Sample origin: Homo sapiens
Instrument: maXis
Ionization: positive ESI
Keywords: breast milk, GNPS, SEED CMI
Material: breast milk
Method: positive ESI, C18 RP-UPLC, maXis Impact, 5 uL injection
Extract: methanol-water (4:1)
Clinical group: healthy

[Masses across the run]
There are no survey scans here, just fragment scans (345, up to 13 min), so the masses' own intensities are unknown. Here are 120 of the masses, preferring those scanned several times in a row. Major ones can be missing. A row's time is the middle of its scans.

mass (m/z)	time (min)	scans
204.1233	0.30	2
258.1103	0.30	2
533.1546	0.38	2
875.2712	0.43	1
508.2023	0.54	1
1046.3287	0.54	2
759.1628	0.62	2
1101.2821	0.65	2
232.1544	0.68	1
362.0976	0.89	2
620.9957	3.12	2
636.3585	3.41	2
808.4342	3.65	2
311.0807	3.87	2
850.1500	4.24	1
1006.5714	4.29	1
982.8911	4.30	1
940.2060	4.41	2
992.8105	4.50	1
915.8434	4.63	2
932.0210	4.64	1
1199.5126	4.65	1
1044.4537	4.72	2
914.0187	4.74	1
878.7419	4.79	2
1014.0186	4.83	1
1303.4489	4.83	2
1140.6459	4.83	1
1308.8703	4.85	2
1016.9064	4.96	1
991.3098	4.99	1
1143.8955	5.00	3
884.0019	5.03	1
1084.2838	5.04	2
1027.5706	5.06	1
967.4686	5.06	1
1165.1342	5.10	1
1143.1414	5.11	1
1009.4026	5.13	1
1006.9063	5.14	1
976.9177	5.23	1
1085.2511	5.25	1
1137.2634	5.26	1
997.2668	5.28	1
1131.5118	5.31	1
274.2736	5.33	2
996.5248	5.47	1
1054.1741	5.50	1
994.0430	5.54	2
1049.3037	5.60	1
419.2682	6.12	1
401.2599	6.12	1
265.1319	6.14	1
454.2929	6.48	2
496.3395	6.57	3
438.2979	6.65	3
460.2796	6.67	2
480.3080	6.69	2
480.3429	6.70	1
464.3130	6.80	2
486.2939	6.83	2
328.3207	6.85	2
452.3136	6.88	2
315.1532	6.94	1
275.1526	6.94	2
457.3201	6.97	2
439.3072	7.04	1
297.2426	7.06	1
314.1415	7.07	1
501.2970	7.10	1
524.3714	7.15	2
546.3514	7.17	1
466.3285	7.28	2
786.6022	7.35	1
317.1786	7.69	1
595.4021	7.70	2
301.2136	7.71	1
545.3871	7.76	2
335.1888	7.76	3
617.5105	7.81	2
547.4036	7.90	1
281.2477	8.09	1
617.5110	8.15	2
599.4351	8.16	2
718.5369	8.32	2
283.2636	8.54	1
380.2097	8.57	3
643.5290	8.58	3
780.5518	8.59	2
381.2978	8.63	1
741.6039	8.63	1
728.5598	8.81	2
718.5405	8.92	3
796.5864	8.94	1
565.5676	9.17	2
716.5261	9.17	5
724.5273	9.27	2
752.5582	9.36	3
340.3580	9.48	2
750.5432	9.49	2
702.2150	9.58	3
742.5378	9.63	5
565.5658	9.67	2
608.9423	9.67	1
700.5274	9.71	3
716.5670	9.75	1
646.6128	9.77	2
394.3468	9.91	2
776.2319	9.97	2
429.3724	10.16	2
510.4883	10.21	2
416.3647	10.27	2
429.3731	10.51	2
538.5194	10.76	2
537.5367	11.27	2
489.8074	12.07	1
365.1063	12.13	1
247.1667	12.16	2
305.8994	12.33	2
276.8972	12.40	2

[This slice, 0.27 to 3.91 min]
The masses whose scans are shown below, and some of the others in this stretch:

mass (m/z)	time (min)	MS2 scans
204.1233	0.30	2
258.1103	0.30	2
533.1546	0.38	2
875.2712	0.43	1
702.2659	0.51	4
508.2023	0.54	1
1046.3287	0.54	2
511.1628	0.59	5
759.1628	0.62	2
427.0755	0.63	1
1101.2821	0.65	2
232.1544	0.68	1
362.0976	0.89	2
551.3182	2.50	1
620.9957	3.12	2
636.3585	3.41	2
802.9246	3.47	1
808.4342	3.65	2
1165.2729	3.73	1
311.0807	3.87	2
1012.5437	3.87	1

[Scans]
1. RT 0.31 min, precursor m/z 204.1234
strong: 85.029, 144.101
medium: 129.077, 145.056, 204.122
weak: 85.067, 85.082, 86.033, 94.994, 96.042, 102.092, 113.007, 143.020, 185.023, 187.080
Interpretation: Ion formula C9H18NO4+; adduct and structure open. This scan alone may not settle the call. (p = 0.98).
Annotated peaks: 85.029 = C4H5O2+ loss of C5H13NO2; 102.092 = C5H12NO+ loss of C4H6O3; 204.122 = precursor

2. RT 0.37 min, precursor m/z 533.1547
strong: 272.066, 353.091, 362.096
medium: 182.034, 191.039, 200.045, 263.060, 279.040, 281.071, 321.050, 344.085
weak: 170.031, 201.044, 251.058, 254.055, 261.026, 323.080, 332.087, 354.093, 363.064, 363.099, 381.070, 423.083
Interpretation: Precursor loses C6H12O6 to 353.091. Candidate ion formulas, none certain: C20H29N4O11S+ 0.09.

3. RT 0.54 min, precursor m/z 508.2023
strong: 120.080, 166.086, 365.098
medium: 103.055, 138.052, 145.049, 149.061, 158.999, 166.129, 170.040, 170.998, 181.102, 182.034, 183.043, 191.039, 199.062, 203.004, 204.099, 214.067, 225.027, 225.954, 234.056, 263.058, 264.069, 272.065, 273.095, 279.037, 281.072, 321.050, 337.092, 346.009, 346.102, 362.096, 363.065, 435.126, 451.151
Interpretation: By mass alone: 120.080 C8H10N+, 103.055 C8H7+.

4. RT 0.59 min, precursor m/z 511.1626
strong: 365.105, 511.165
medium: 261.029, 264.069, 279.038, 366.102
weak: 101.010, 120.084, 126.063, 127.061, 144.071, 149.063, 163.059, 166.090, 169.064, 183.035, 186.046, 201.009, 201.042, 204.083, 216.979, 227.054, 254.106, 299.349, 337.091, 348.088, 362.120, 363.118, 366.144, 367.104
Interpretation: Ion C18H32NaO15+, likely [M+Na]+ of C18H32O15; structure open. This scan alone may not settle the call. (p = 0.81).
Annotated peaks: 169.064 = C12H9O+; 227.054 = C10H11O6+; 337.091 = C16H17O8+; 365.105 = C12H22NaO11+ loss of C6H10O4; 367.104 = C17H19O9+; 511.165 = precursor

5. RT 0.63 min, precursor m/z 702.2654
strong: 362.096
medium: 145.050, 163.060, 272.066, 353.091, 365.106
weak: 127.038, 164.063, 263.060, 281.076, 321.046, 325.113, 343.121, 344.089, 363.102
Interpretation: Unassigned.

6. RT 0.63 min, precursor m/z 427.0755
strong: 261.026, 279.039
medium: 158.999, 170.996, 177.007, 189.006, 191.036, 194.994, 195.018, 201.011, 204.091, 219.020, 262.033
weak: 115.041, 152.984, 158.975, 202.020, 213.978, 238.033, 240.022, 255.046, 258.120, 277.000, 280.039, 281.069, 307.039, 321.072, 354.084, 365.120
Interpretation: Candidate ion formulas, none certain: C19H20N2NaO4S2+ 0.11.

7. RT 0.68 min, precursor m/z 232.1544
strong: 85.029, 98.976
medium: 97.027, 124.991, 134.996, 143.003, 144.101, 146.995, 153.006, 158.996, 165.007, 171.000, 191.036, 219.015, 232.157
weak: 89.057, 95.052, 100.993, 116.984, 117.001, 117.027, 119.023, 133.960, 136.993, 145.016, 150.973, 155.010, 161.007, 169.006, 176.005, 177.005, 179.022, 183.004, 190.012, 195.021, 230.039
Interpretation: Ion formula C11H22NO4+; adduct and structure open. Some main peaks are unassigned, so the spectrum may be mixed.

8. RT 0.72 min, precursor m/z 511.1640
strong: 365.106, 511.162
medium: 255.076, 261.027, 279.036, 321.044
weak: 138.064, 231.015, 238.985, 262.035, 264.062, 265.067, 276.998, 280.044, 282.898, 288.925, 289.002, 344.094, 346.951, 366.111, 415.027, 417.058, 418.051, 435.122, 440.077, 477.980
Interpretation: Ion C18H32NaO15+, likely [M+Na]+ of C18H32O15; structure open. (p = 0.79).
Annotated peaks: 264.062 = C13H12O6+•; 279.036 = C9H11O10+; 280.044 = C9H12O10+•; 321.044 = C9H14NaO11+ loss of C9H18O4; 365.106 = C12H22NaO11+ loss of C6H10O4; 511.162 = precursor

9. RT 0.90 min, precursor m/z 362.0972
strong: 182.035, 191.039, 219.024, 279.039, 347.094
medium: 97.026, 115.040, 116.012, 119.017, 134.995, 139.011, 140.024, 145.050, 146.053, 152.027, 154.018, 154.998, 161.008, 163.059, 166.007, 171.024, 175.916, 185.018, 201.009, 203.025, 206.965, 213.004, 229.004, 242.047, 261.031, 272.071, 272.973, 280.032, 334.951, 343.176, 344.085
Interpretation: Precursor loses H2O to 344.085, C6H12O6 to 182.035. By mass alone: 115.040 C5H7O3+.

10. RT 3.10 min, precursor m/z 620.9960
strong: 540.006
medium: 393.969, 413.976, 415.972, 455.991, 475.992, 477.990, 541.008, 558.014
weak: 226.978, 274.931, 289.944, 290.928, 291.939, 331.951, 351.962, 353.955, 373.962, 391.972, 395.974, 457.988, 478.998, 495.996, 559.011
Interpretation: Reads as inorganic or metal-containing ion. (p = 0.80)

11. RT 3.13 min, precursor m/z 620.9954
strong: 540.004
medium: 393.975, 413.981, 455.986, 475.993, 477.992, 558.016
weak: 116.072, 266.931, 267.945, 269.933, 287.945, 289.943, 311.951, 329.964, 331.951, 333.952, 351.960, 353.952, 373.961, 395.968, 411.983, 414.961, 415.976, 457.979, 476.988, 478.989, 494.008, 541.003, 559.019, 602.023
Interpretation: Reads as inorganic or metal-containing ion. (p = 0.80)

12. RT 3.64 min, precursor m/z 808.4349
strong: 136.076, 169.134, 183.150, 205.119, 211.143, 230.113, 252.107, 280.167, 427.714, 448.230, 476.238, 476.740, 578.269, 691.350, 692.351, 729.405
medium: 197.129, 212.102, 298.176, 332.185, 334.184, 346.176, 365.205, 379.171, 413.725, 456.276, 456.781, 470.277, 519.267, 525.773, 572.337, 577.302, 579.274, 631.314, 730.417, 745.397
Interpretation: By mass alone: 169.134 C9H17N2O+, 136.076 C8H10NO+.

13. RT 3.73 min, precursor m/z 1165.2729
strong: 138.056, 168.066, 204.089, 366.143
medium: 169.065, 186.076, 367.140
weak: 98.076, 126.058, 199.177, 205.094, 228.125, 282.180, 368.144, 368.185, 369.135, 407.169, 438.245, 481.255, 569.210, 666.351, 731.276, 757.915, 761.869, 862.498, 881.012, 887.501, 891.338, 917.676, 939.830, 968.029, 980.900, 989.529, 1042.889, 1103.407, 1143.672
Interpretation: By mass alone: 168.066 C8H10NO3+, 138.056 C7H8NO2+.

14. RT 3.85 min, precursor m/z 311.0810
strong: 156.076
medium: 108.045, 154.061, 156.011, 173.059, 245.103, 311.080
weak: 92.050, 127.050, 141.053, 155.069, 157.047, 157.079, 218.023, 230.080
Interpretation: [M+H]+ of C12H14N4O4S, probably Sulfadimethoxine, COc1cc(NS(=O)(=O)c2ccc(N)cc2)nc(OC)n1. (p = 0.78). Likely class: Benzene and substituted derivatives.
Candidates for C12H14N4O4S [M+H]+, with the chance of each: Sulfadimethoxine, COc1cc(NS(=O)(=O)c2ccc(N)cc2)nc(OC)n1 (0.78); sulphamoprine, COc1cc(OC)nc(NS(=O)(=O)c2ccc(N)cc2)n1 (0.09); Sulfadoxine, COc1ncnc(NS(=O)(=O)c2ccc(N)cc2)c1OC (0.05); something else (0.08)
Annotated peaks: 92.050 = C6H6N+ (*c1ccc(N)cc1); 108.045 = C6H6NO+; 127.050 = C5H7N2O2+ loss of C7H8N2O2S; 154.061 = C6H8N3O2+ (*Nc1cc(OC)nc(OC)n1); 156.011 = C6H6NO2S+ (*S(=O)(=O)c1ccc(N)cc1); 156.076 = C6H10N3O2+ (*Nc1cc(OC)nc(OC)n1); 218.023 = C6H8N3O4S+ (*S(=O)(=O)Nc1cc(OC)nc(OC)n1); 245.103 = C12H13N4O2+ loss of H2O2S; 311.080 = precursor

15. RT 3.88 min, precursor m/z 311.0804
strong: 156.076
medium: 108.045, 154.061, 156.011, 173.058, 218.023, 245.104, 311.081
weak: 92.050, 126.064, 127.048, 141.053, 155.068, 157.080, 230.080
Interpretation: [M+H]+ of C12H14N4O4S, probably Sulfadimethoxine, COc1cc(NS(=O)(=O)c2ccc(N)cc2)nc(OC)n1. (p = 0.78). Likely class: Benzene and substituted derivatives.
Candidates for C12H14N4O4S [M+H]+, with the chance of each: Sulfadimethoxine, COc1cc(NS(=O)(=O)c2ccc(N)cc2)nc(OC)n1 (0.78); sulphamoprine, COc1cc(OC)nc(NS(=O)(=O)c2ccc(N)cc2)n1 (0.09); Sulfadoxine, COc1ncnc(NS(=O)(=O)c2ccc(N)cc2)c1OC (0.05); something else (0.08)
Annotated peaks: 92.050 = C6H6N+ (*c1ccc(N)cc1); 108.045 = C6H6NO+; 154.061 = C6H8N3O2+ (*Nc1cc(OC)nc(OC)n1); 156.011 = C6H6NO2S+ (*S(=O)(=O)c1ccc(N)cc1); 156.076 = C6H10N3O2+ (*Nc1cc(OC)nc(OC)n1); 173.058 = C9H7N3O+•; 218.023 = C6H8N3O4S+ (*S(=O)(=O)Nc1cc(OC)nc(OC)n1); 245.104 = C12H13N4O2+ loss of H2O2S; 311.081 = precursor

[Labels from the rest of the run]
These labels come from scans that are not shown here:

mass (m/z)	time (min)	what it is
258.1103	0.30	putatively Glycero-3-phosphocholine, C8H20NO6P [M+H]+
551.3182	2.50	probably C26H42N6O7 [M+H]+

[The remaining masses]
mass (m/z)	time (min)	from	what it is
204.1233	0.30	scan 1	probably C9H18NO4+
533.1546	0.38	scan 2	not assigned
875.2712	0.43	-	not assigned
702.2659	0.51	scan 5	not assigned
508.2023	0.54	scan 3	not assigned
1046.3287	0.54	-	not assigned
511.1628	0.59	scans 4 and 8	probably C18H32O15 [M+Na]+
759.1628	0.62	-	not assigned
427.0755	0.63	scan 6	not assigned
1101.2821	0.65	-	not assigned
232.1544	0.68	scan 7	probably C11H22NO4+ (the spectrum may be mixed)
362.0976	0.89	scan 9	not assigned
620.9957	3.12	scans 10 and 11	probably an inorganic or metal-containing ion
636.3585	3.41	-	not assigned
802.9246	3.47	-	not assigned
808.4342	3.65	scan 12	not assigned
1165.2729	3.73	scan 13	not assigned
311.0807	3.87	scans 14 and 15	likely Sulfadimethoxine, C12H14N4O4S [M+H]+, often an added standard
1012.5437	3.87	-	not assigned